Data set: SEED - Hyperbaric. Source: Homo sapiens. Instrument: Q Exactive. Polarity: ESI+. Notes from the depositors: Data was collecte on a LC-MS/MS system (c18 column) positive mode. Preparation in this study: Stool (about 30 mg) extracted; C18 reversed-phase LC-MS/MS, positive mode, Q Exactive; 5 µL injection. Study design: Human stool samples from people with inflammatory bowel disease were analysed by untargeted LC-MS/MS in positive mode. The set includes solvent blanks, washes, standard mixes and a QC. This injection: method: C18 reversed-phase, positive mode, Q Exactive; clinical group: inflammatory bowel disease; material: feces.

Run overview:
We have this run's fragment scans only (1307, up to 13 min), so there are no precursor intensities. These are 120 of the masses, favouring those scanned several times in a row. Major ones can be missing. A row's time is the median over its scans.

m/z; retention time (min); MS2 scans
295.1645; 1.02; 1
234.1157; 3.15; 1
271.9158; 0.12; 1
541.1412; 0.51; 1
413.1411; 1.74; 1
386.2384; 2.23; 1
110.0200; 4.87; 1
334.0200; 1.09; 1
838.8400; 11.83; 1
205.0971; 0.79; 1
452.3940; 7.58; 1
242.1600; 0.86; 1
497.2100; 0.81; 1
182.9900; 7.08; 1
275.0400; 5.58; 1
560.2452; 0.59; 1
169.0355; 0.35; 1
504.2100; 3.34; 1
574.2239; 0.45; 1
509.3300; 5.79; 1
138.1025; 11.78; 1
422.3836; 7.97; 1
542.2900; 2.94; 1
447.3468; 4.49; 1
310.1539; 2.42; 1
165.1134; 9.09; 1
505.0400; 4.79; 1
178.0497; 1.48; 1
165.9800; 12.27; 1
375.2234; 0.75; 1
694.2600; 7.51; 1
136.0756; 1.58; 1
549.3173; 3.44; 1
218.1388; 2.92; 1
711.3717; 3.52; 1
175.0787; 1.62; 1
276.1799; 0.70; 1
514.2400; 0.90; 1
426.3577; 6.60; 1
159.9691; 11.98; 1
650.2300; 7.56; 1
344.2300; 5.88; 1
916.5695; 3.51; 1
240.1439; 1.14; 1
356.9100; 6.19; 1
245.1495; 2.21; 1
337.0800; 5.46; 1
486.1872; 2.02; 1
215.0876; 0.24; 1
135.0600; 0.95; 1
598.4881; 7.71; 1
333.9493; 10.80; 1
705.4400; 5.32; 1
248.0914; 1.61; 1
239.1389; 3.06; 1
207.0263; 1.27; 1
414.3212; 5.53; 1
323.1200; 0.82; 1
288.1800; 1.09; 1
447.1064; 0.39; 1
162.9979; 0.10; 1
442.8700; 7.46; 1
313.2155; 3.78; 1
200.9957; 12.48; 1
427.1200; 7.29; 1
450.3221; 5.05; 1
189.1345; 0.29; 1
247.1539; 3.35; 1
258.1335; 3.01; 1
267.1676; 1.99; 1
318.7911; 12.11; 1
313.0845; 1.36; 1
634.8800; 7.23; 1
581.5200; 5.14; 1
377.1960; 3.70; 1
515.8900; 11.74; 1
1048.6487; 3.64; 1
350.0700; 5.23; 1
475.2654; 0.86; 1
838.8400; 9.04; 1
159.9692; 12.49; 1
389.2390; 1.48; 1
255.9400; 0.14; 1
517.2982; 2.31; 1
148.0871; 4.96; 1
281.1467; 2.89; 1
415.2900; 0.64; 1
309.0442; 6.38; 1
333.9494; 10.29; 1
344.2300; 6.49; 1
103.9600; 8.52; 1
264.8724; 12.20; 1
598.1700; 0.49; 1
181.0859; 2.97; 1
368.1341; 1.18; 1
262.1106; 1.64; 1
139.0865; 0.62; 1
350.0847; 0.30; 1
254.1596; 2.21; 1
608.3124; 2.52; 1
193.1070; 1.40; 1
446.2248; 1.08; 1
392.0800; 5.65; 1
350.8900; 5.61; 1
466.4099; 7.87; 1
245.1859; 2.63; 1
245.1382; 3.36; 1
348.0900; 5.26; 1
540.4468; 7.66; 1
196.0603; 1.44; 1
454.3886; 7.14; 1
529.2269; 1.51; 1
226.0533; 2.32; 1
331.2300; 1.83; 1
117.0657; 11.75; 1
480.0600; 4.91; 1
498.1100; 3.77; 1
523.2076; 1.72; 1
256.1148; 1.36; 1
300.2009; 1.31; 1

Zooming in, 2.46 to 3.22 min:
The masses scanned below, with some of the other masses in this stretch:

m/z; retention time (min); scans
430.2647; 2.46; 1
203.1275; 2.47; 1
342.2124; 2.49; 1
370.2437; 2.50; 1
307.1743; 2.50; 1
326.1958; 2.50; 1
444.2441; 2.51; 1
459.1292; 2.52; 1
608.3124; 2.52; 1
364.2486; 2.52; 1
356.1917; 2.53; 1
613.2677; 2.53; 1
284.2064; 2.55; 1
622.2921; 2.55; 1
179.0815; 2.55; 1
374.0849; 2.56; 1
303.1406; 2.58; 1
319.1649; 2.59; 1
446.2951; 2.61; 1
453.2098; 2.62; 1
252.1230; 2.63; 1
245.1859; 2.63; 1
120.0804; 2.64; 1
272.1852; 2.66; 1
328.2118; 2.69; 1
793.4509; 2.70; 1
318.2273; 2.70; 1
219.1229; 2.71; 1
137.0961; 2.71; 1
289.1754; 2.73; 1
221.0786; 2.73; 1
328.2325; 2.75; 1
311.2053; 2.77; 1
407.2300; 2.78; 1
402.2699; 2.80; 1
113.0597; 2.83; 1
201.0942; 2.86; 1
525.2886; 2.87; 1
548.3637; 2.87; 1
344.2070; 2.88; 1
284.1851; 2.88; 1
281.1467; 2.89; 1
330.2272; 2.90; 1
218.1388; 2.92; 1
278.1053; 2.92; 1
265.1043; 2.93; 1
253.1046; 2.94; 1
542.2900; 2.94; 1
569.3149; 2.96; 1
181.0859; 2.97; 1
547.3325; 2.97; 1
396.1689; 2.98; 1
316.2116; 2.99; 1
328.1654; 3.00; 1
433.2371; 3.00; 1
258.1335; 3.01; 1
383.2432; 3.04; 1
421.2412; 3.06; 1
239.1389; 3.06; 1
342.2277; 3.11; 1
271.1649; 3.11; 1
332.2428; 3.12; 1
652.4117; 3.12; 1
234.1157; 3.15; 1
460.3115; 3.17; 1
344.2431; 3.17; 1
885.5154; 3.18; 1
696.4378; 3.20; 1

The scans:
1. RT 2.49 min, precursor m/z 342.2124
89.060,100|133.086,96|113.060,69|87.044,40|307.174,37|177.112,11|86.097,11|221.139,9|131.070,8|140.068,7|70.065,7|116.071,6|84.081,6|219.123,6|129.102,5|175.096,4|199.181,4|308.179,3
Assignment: Ion C14H32NO8+, likely [M+NH4]+ of C14H28O8; structure open. Confidence 0.96.
Assigned peaks:
  m/z 87.044 C4H7O2+
  m/z 89.060 C4H9O2+
  m/z 113.060 C6H9O2+
  m/z 131.070 C6H11O3+
  m/z 133.086 C6H13O3+
  m/z 175.096 C8H15O4+
  m/z 177.112 C8H17O4+ (loss of C6H15NO4)
  m/z 221.139 C10H21O5+ (loss of C4H11NO3)
  m/z 307.174 C14H27O7+ (loss of H2O + NH3)

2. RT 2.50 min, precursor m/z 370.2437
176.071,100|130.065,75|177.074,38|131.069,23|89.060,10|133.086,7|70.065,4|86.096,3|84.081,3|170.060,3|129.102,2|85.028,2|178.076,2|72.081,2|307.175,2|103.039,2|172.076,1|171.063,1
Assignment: Ion formula probably C16H36NO8+. Another ion of the same compound would help confirm this. Confidence 0.54.
Assigned peaks:
  m/z 70.065 C4H8N+
  m/z 89.060 C4H9O2+
  m/z 130.065 C9H8N+
  m/z 133.086 C6H13O3+
  m/z 176.071 C10H10NO2+

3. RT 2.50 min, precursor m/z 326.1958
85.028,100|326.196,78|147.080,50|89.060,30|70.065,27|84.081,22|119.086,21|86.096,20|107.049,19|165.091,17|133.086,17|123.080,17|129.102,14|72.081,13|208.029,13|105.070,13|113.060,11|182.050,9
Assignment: acylcarnitine; CAR 10:3;O; C17H27NO5; [M+H]+.
Assigned peaks:
  m/z 70.065 C4H8N+
  m/z 72.081 C4H10N+
  m/z 84.081 C5H10N+
  m/z 85.028 C4H5O2+
  m/z 86.096 C5H12N+
  m/z 105.070 C8H9+
  m/z 107.049 C7H7O+
  m/z 113.060 C6H9O2+
  m/z 119.086 C9H11+
  m/z 123.080 C8H11O+
  m/z 147.080 C10H11O+ (loss of C7H17NO4)
  m/z 165.091 C10H13O2+ (loss of C7H15NO3)
  m/z 326.196 precursor

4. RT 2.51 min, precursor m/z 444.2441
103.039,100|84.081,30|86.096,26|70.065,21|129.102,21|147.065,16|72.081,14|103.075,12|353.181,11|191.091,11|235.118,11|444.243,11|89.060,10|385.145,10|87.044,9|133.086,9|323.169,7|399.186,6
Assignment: The ion is C18H38NO11+. Confidence 0.94. Class: Carboxylic acids and derivatives.
Assigned peaks:
  m/z 87.044 C4H7O2+
  m/z 89.060 C4H9O2+
  m/z 103.039 C4H7O3+
  m/z 103.075 C5H11O2+
  m/z 133.086 C6H13O3+
  m/z 147.065 C6H11O4+
  m/z 191.091 C8H15O5+
  m/z 235.118 C10H19O6+
  m/z 323.169 C14H27O8+ (loss of C4H11NO3)
  m/z 353.181 C15H29O9+ (loss of C3H9NO2)
  m/z 399.186 C16H31O11+ (loss of C2H7N)
  m/z 444.243 precursor

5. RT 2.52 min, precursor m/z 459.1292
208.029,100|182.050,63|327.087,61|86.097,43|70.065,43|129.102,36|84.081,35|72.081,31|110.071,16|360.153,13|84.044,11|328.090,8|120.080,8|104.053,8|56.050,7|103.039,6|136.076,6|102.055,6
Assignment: Ion C16H23N6O8S+, likely [M+H]+ of C16H22N6O8S; structure open. Confidence 0.90.
Candidates for C16H22N6O8S [M+H]+, with the chance of each:
  CSc1nc(NC(=O)NC(C(=O)O)C(C)O)c2ncn(C3OC(CO)C(O)C3O)c2n1, p=44%
  CSc1nc(N(C(N)=O)C(C(=O)O)C(C)O)c2ncn(C3OC(CO)C(O)C3O)c2n1, p=4%
  not listed, p=52%
Assigned peaks:
  m/z 56.050 C3H6N+
  m/z 70.065 C4H8N+
  m/z 72.081 C4H10N+
  m/z 84.044 C4H6NO+
  m/z 84.081 C5H10N+
  m/z 86.097 C5H12N+
  m/z 102.055 C4H8NO2+
  m/z 103.039 C4H7O3+
  m/z 104.053 C4H10NS+
  m/z 110.071 C5H8N3+
  m/z 120.080 C8H10N+
  m/z 129.102 C6H13N2O+
  m/z 136.076 C8H10NO+
  m/z 182.050 C6H8N5S+
  m/z 208.029 C7H6N5OS+
  m/z 327.087 C11H15N6O4S+ (loss of C5H8O4)
  m/z 360.153 C13H22N5O7+ (loss of C3HNOS)

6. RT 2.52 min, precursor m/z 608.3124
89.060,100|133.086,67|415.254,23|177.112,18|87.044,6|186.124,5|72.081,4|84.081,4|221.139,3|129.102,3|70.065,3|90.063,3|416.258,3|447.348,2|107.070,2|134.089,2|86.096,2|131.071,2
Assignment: Ion C24H50NO16+, likely [M+NH4]+ of C24H46O16; structure open. Confidence 0.94.
Candidates for C24H46O16 [M+NH4]+, with the chance of each:
  O=C(O)C1OC(OCCOCCOCCOCCOCCOCCOCCOCCOCCO)C(O)C(O)C1O (in silico), p=12%
  not listed, p=88%
Assigned peaks:
  m/z 87.044 C4H7O2+
  m/z 89.060 C4H9O2+
  m/z 133.086 C6H13O3+
  m/z 177.112 C8H17O4+
  m/z 415.254 C18H39O10+ (loss of C6H11NO6)

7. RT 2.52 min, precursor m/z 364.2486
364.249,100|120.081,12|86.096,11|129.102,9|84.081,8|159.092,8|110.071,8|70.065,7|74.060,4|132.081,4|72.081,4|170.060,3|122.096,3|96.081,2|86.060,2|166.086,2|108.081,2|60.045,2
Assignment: Ion formula probably C21H34NO4+. Confidence 0.70.
Assigned peaks:
  m/z 60.045 C2H6NO+
  m/z 70.065 C4H8N+
  m/z 72.081 C4H10N+
  m/z 74.060 C3H8NO+
  m/z 84.081 C5H10N+
  m/z 86.060 C4H8NO+
  m/z 86.096 C5H12N+
  m/z 96.081 C6H10N+
  m/z 108.081 C7H10N+
  m/z 120.081 C8H10N+
  m/z 122.096 C8H12N+
  m/z 132.081 C9H10N+
  m/z 166.086 C9H12NO2+ (loss of C12H22O2)
  m/z 170.060 C11H8NO+
  m/z 364.249 precursor

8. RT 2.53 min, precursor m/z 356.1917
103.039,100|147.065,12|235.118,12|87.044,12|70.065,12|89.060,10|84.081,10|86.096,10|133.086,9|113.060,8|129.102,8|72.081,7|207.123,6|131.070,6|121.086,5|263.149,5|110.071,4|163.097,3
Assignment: Ion C14H30NO9+, likely [M+NH4]+ of C14H26O9; structure open. Confidence 0.95.
Assigned peaks:
  m/z 87.044 C4H7O2+
  m/z 89.060 C4H9O2+
  m/z 103.039 C4H7O3+
  m/z 113.060 C6H9O2+
  m/z 121.086 C5H13O3+
  m/z 131.070 C6H11O3+
  m/z 133.086 C6H13O3+
  m/z 147.065 C6H11O4+
  m/z 207.123 C9H19O5+ (loss of C5H11NO4)
  m/z 235.118 C10H19O6+ (loss of C4H11NO3)
  m/z 263.149 C12H23O6+ (loss of C2H7NO3)

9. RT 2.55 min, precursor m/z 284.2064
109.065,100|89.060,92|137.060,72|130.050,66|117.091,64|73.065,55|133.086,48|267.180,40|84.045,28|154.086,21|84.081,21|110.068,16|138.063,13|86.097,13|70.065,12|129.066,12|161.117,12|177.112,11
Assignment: Ion formula probably C12H30NO6+. Confidence 0.55.
Assigned peaks:
  m/z 73.065 C4H9O+
  m/z 89.060 C4H9O2+
  m/z 109.065 C7H9O+
  m/z 117.091 C6H13O2+
  m/z 133.086 C6H13O3+
  m/z 137.060 C8H9O2+
  m/z 154.086 C8H12NO2+
  m/z 267.180 C12H27O6+ (loss of NH3)

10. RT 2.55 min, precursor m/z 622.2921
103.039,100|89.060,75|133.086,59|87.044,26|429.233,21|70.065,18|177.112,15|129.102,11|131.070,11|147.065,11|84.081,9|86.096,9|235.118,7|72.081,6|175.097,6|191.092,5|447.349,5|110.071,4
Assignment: Ion C24H48NO17+, likely [M+NH4]+ of C24H44O17; structure open. Confidence 0.95. Class: Organooxygen compounds.
Candidates for C24H44O17 [M+NH4]+, with the chance of each:
  O=C(COCCOCCOCCOCCOCCOCCOCCOCCO)OC1OC(C(=O)O)C(O)C(O)C1O (in silico), p=14%
  not listed, p=86%
Assigned peaks:
  m/z 87.044 C4H7O2+
  m/z 89.060 C4H9O2+
  m/z 103.039 C4H7O3+
  m/z 131.070 C6H11O3+
  m/z 133.086 C6H13O3+
  m/z 147.065 C6H11O4+
  m/z 175.097 C8H15O4+
  m/z 177.112 C8H17O4+
  m/z 191.092 C8H15O5+
  m/z 235.118 C10H19O6+
  m/z 429.233 C18H37O11+ (loss of C6H11NO6)

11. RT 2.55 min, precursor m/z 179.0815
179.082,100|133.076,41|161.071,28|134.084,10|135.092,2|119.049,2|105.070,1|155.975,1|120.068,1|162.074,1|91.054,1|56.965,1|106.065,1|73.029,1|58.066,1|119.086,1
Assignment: The ion is C9H11N2O2+. Confidence 0.98.
Assigned peaks:
  m/z 119.049 C8H7O+ (loss of CH4N2O)
  m/z 133.076 C8H9N2+ (loss of CH2O2)
  m/z 134.084 C8H10N2+•
  m/z 135.092 C8H11N2+ (loss of CO2)
  m/z 161.071 C9H9N2O+ (loss of H2O)
  m/z 179.082 precursor

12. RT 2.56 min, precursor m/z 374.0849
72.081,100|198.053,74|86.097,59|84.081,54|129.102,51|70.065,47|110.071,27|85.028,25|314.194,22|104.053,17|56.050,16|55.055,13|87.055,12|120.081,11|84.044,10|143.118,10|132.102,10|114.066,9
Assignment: Mass differences fit C6H8O6 to 198.053. Low-mass fragments fit 143.118 C7H15N2O+, 132.102 C6H14NO2+, 129.102 C6H13N2O+, 120.081 C8H10N+, 114.066 C4H8N3O+, 110.071 C5H8N3+, 87.055 C3H7N2O+, 86.097 C5H12N+, 85.028 C4H5O2+, 84.081 C5H10N+, 84.044 C4H6NO+, 72.081 C4H10N+, 70.065 C4H8N+, 56.050 C3H6N+, 55.055 C4H7+. Often a marker: 110.071 (histidine immonium), 86.097 (leucine or isoleucine immonium), 84.081 (lysine or pipecolate immonium); isomers are possible. Tentative formulas, best first: C12H17N5O7P+ 0.16. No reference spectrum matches.

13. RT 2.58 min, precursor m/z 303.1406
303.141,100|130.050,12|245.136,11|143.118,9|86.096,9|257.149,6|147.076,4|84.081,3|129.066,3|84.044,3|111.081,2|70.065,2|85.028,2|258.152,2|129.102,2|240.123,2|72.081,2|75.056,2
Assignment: Low-mass fragments fit 111.081 C7H11O+, 86.096 C5H12N+, 85.028 C4H5O2+, 84.081 C5H10N+, 84.044 C4H6NO+, 75.056 C2H7N2O+, 72.081 C4H10N+, 70.065 C4H8N+. Often a marker: 86.096 (leucine or isoleucine immonium), 84.081 (lysine or pipecolate immonium), 84.044 (glutamate or glutamine fragment); isomers are possible. No confident formula. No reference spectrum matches.

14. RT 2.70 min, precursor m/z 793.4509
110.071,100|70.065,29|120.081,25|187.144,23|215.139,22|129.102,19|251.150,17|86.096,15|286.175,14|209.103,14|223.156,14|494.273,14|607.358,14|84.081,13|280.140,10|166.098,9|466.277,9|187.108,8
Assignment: Low-mass fragments fit 166.098 C8H12N3O+, 129.102 C6H13N2O+, 120.081 C8H10N+, 110.071 C5H8N3+, 86.096 C5H12N+, 84.081 C5H10N+, 70.065 C4H8N+. Often a marker: 120.081 (phenylalanine immonium), 110.071 (histidine immonium), 86.096 (leucine or isoleucine immonium); isomers are possible. No confident formula. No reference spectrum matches.

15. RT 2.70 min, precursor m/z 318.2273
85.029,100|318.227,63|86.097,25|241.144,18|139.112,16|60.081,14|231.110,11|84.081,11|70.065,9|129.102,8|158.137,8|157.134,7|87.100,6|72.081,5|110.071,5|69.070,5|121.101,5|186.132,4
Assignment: [M+H]+ of CAR 9:0;O, C16H31NO5 (rule-based lipid annotation).
Assigned peaks:
  m/z 60.081 C3H10N+
  m/z 69.070 C5H9+
  m/z 70.065 C4H8N+
  m/z 72.081 C4H10N+
  m/z 84.081 C5H10N+
  m/z 85.029 C4H5O2+
  m/z 86.097 C5H12N+
  m/z 121.101 C9H13+
  m/z 139.112 C9H15O+ (loss of C7H17NO4)
  m/z 241.144 C13H21O4+
  m/z 318.227 precursor

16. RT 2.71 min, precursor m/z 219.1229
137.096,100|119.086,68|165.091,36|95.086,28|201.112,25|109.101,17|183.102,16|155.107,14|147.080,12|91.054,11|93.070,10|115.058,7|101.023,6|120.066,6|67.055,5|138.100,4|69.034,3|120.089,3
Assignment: [M+H]+ of C10H18O5; a weak lead is 4-hydroxydecanedioic acid, O=C(O)CCCCCC(O)CCC(=O)O or something close to it. Confidence 0.69.
Assigned peaks:
  m/z 67.055 C5H7+ (loss of C5H12O5)
  m/z 91.054 C7H7+
  m/z 93.070 C7H9+
  m/z 95.086 C7H11+ (loss of C3H8O5)
  m/z 101.023 C4H5O3+ (loss of C6H14O2)
  m/z 109.101 C8H13+ (loss of C2H6O5)
  m/z 119.086 C9H11+
  m/z 137.096 C9H13O+
  m/z 147.080 C10H11O+
  m/z 155.107 C9H15O2+ (loss of CH2O2 + H2O)
  m/z 165.091 C10H13O2+ (loss of 3 H2O)
  m/z 183.102 C10H15O3+ (loss of 2 H2O)
  m/z 201.112 C10H17O4+ (loss of H2O)

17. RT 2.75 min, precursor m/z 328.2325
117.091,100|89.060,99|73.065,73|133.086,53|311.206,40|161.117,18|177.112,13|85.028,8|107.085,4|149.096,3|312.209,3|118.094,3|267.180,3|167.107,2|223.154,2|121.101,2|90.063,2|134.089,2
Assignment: Likely CCOCCOCCOCCOCCOCCOCCO (C14H30O7, [M+NH4]+). Confidence 0.71. Class: Organooxygen compounds.
Candidates for C14H30O7 [M+NH4]+, with the chance of each:
  CCOCCOCCOCCOCCOCCOCCO, p=71%
  not listed, p=29%
Assigned peaks:
  m/z 73.065 C4H9O+ (piece *CCOCC)
  m/z 85.028 C4H5O2+
  m/z 89.060 C4H9O2+
  m/z 107.085 C8H11+
  m/z 117.091 C6H13O2+ (piece *CCOCCOCC)
  m/z 133.086 C6H13O3+
  m/z 161.117 C8H17O3+ (piece *CCOCCOCCOCC)
  m/z 177.112 C8H17O4+
  m/z 311.206 C14H31O7+ (loss of NH3)

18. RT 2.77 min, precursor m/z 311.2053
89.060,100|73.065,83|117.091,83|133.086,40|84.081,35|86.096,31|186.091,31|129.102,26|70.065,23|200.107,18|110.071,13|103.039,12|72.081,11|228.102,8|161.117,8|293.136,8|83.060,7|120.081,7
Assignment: Comes out with scan 17, and the two masses fit one molecule, C14H30O7, as [M+NH4]+ there and [M+H]+ here. From this scan alone: Low-mass fragments fit 161.117 C8H17O3+, 133.086 C6H13O3+, 129.102 C6H13N2O+, 117.091 C6H13O2+, 110.071 C5H8N3+, 103.039 C4H7O3+, 89.060 C4H9O2+, 86.096 C5H12N+, 84.081 C5H10N+, 83.060 C4H7N2+, 73.065 C4H9O+, 72.081 C4H10N+, 70.065 C4H8N+. Often a marker: 133.086 (polyethylene glycol unit), 89.060 (polyethylene glycol unit), 86.096 (leucine or isoleucine immonium); isomers are possible. No confident formula. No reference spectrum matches.

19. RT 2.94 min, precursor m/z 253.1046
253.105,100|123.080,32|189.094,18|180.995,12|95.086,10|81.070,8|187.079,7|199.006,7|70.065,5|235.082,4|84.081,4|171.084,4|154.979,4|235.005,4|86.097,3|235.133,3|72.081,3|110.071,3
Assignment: Low-mass fragments fit 123.080 C8H11O+, 110.071 C5H8N3+, 95.086 C7H11+, 86.097 C5H12N+, 84.081 C5H10N+, 81.070 C6H9+, 72.081 C4H10N+, 70.065 C4H8N+. Often a marker: 70.065 (proline immonium); isomers are possible. No confident formula. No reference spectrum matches.

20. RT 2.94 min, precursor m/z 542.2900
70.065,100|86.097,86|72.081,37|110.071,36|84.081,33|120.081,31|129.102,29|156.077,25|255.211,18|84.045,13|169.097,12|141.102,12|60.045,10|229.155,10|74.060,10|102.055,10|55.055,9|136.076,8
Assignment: Low-mass fragments fit 169.097 C8H13N2O2+, 141.102 C7H13N2O+, 136.076 C8H10NO+, 129.102 C6H13N2O+, 120.081 C8H10N+, 110.071 C5H8N3+, 102.055 C4H8NO2+, 86.097 C5H12N+, 84.081 C5H10N+, 84.045 C4H6NO+, 74.060 C3H8NO+, 72.081 C4H10N+, 70.065 C4H8N+, 60.045 C2H6NO+, 55.055 C4H7+. Often a marker: 120.081 (phenylalanine immonium), 110.071 (histidine immonium), 86.097 (leucine or isoleucine immonium); isomers are possible. Tentative formulas, best first: C26H44N3O7S+ 0.15. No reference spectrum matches.

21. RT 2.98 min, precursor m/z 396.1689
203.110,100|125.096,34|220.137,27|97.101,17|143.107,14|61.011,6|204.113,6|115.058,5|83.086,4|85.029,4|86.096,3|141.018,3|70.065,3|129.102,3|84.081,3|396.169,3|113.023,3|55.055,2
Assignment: Ion formula probably C16H30NO8S+. Confidence 0.78.
Assigned peaks:
  m/z 61.011 C2H5S+
  m/z 83.086 C6H11+
  m/z 85.029 C4H5O2+
  m/z 97.101 C7H13+
  m/z 115.058 C6H11S+
  m/z 125.096 C8H13O+
  m/z 143.107 C8H15O2+
  m/z 203.110 C10H19O2S+ (loss of C6H11NO6)
  m/z 220.137 C10H22NO2S+ (loss of C6H8O6)
  m/z 396.169 precursor

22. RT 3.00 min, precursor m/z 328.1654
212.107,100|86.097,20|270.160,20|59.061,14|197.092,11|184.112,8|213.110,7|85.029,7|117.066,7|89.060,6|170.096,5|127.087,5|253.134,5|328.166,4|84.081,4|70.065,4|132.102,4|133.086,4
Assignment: Ion formula probably C18H22N3O3+. Confidence 0.74.
Assigned peaks:
  m/z 59.061 C2H7N2+
  m/z 85.029 C4H5O2+
  m/z 86.097 C5H12N+
  m/z 117.066 C4H9N2O2+
  m/z 127.087 C6H11N2O+
  m/z 170.096 C12H12N+ (loss of C6H10N2O3)
  m/z 184.112 C13H14N+ (loss of C5H8N2O3)
  m/z 197.092 C9H13N2O3+ (loss of C9H9N)
  m/z 212.107 C14H14NO+ (loss of C4H8N2O2)
  m/z 253.134 C16H17N2O+ (loss of C2H5NO2)
  m/z 270.160 C16H20N3O+ (loss of C2H2O2)
  m/z 328.166 precursor

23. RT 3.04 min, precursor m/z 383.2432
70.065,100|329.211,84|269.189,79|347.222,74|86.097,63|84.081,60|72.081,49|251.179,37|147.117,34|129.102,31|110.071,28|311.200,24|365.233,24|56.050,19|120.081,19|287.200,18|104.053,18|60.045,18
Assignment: Mass differences fit H2O to 365.233, 2 H2O to 347.222. Tentative formulas, best first: C22H31N4O2+ 0.60. Top candidate: [M+H]+ of C22H30N4O2. Under C22H31N4O2+: fragments: 365.233 C22H29N4O+, 347.222 C22H27N4+, 287.200 C19H27O2+, 269.189 C19H25O+, 251.179 C19H23+, 147.117 C11H15+, 129.102 C6H13N2O+, 120.081 C8H10N+, 110.071 C5H8N3+, 86.097 C5H12N+, 84.081 C5H10N+, 72.081 C4H10N+, 70.065 C4H8N+, 60.045 C2H6NO+, 56.050 C3H6N+. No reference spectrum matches.

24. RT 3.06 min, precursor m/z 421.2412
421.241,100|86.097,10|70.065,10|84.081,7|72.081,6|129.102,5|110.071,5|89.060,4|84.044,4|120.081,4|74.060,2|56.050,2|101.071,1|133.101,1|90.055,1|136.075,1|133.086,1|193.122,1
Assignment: Ion formula probably C19H34N4NaO5+. Another ion of the same compound would help confirm this. Confidence 0.51.
Assigned peaks:
  m/z 56.050 C3H6N+
  m/z 70.065 C4H8N+
  m/z 72.081 C4H10N+
  m/z 74.060 C3H8NO+
  m/z 84.044 C4H6NO+
  m/z 84.081 C5H10N+
  m/z 86.097 C5H12N+
  m/z 90.055 C3H8NO2+
  m/z 101.071 C4H9N2O+
  m/z 110.071 C5H8N3+
  m/z 120.081 C8H10N+
  m/z 129.102 C6H13N2O+
  m/z 133.101 C10H13+
  m/z 136.075 C8H10NO+
  m/z 193.122 C12H17O2+
  m/z 421.241 precursor

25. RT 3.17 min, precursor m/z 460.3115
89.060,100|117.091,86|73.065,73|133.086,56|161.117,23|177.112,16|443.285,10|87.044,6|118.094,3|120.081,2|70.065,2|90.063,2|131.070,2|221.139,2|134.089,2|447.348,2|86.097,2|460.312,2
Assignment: Likely PEG-10EO, CCOCCOCCOCCOCCOCCOCCOCCOCCOCCO (C20H42O10, [M+NH4]+). Confidence 0.74. Class: Organooxygen compounds.
Candidates for C20H42O10 [M+NH4]+, with the chance of each:
  PEG-10EO, CCOCCOCCOCCOCCOCCOCCOCCOCCOCCO, p=74%
  not listed, p=26%
Assigned peaks:
  m/z 73.065 C4H9O+ (piece *CCOCC)
  m/z 87.044 C4H7O2+
  m/z 89.060 C4H9O2+
  m/z 117.091 C6H13O2+ (piece *CCOCCOCC)
  m/z 133.086 C6H13O3+
  m/z 161.117 C8H17O3+ (piece *CCOCCOCCOCC)
  m/z 177.112 C8H17O4+
  m/z 443.285 C20H43O10+ (loss of NH3)
  m/z 460.312 precursor

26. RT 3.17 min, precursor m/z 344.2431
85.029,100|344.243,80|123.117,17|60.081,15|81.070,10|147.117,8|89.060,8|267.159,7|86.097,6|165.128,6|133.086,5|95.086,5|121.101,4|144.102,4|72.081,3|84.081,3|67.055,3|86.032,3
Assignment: Fragments are those of a acylcarnitine. Mass fits CAR 11:1;O, C18H33NO5, as [M+H]+.
Assigned peaks:
  m/z 60.081 C3H10N+
  m/z 81.070 C6H9+
  m/z 85.029 C4H5O2+
  m/z 86.097 C5H12N+
  m/z 95.086 C7H11+
  m/z 123.117 C9H15+
  m/z 147.117 C11H15+
  m/z 165.128 C11H17O+ (loss of C7H17NO4)
  m/z 267.159 C15H23O4+
  m/z 344.243 precursor

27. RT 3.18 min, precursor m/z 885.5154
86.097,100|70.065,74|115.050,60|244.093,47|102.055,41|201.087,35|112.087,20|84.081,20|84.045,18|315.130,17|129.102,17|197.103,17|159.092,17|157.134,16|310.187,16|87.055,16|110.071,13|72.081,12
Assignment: Low-mass fragments fit 159.092 C10H11N2+, 157.134 C8H17N2O+, 129.102 C6H13N2O+, 115.050 C4H7N2O2+, 110.071 C5H8N3+, 102.055 C4H8NO2+, 87.055 C3H7N2O+, 86.097 C5H12N+, 84.081 C5H10N+, 84.045 C4H6NO+, 72.081 C4H10N+, 70.065 C4H8N+. Often a marker: 159.092 (tryptophan immonium), 86.097 (leucine or isoleucine immonium), 84.081 (lysine or pipecolate immonium); isomers are possible. No confident formula. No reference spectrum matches.

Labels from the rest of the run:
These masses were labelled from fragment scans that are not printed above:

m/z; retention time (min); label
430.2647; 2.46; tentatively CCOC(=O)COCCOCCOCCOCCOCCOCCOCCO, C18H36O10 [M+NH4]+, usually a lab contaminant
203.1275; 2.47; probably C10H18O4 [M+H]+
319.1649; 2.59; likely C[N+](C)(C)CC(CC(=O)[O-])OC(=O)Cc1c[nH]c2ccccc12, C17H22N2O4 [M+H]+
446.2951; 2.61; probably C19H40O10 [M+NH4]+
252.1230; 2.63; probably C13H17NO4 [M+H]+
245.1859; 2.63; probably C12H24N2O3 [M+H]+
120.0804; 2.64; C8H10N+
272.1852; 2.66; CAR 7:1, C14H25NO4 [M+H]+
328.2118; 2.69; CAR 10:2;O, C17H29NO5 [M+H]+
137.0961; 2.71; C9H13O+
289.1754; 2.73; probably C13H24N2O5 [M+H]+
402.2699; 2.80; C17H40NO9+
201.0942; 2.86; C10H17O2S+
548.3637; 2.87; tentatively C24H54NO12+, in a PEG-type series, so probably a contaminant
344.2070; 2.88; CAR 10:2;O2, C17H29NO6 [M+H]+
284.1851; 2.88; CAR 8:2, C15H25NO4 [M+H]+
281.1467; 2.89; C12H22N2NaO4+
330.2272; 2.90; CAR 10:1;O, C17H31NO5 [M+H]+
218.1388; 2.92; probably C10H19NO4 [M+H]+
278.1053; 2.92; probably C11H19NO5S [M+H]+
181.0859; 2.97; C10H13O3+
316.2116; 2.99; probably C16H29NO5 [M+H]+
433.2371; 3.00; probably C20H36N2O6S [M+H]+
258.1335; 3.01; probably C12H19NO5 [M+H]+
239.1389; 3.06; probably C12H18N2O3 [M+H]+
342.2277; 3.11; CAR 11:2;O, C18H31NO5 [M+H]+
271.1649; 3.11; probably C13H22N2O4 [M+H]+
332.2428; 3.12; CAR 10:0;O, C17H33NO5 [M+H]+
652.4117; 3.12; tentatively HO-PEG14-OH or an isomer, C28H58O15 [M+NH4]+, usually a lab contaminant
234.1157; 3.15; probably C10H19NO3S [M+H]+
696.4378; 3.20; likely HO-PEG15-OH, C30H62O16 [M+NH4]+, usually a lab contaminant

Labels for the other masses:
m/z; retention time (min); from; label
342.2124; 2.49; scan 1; probably C14H28O8 [M+NH4]+, in a PEG-type series, so probably a contaminant
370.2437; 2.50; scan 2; tentatively C16H36NO8+
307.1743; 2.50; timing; probably [M+H-H2O]+ of the molecule that gives 342.2124 (C14H28O8), in a PEG-type series, so probably a contaminant
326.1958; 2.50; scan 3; CAR 10:3;O, C17H27NO5 [M+H]+
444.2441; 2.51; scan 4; C18H38NO11+
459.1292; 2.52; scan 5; probably C16H22N6O8S [M+H]+
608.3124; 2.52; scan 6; probably C24H46O16 [M+NH4]+
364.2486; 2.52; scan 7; tentatively C21H34NO4+
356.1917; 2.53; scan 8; probably C14H26O9 [M+NH4]+
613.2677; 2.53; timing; probably [M+Na]+ of the molecule that gives 608.3124 (C24H46O16)
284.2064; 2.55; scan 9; tentatively C12H30NO6+
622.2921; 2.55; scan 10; probably C24H44O17 [M+NH4]+
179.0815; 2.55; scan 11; C9H11N2O2+
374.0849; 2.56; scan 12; unlabelled
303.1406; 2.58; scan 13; unlabelled
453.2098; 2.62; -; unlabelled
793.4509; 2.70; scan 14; unlabelled
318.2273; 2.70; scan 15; CAR 9:0;O, C16H31NO5 [M+H]+
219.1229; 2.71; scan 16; tentatively 4-hydroxydecanedioic acid or an isomer, C10H18O5 [M+H]+
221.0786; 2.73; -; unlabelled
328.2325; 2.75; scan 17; likely CCOCCOCCOCCOCCOCCOCCO, C14H30O7 [M+NH4]+, usually a lab contaminant
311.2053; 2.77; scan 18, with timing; probably [M+H]+ of the molecule that gives 328.2325 (likely CCOCCOCCOCCOCCOCCOCCO), usually a lab contaminant
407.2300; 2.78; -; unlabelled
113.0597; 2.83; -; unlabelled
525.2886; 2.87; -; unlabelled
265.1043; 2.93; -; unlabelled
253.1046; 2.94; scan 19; unlabelled
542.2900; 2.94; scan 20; unlabelled
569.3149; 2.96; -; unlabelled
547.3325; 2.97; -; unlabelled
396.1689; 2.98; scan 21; tentatively C16H30NO8S+
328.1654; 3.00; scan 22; tentatively C18H22N3O3+
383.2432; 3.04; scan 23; unlabelled
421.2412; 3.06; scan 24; tentatively C19H34N4NaO5+
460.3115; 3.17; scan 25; likely PEG-10EO, C20H42O10 [M+NH4]+, usually a lab contaminant
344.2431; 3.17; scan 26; CAR 11:1;O, C18H33NO5 [M+H]+
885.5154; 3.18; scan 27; unlabelled

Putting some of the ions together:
- At 2.49 min, 2 masses probably come from one molecule, C14H28O8, in a PEG-type series, so probably a contaminant: 342.2124 [M+NH4]+ and 307.1743 [M+H-H2O]+.
- At 2.52 min, 2 masses probably come from one molecule, C24H46O16: 608.3124 [M+NH4]+ and 613.2677 [M+Na]+.
- At 2.75 min, 2 masses probably come from one molecule, likely CCOCCOCCOCCOCCOCCOCCO (C14H30O7), usually a lab contaminant: 328.2325 [M+NH4]+ and 311.2053 [M+H]+.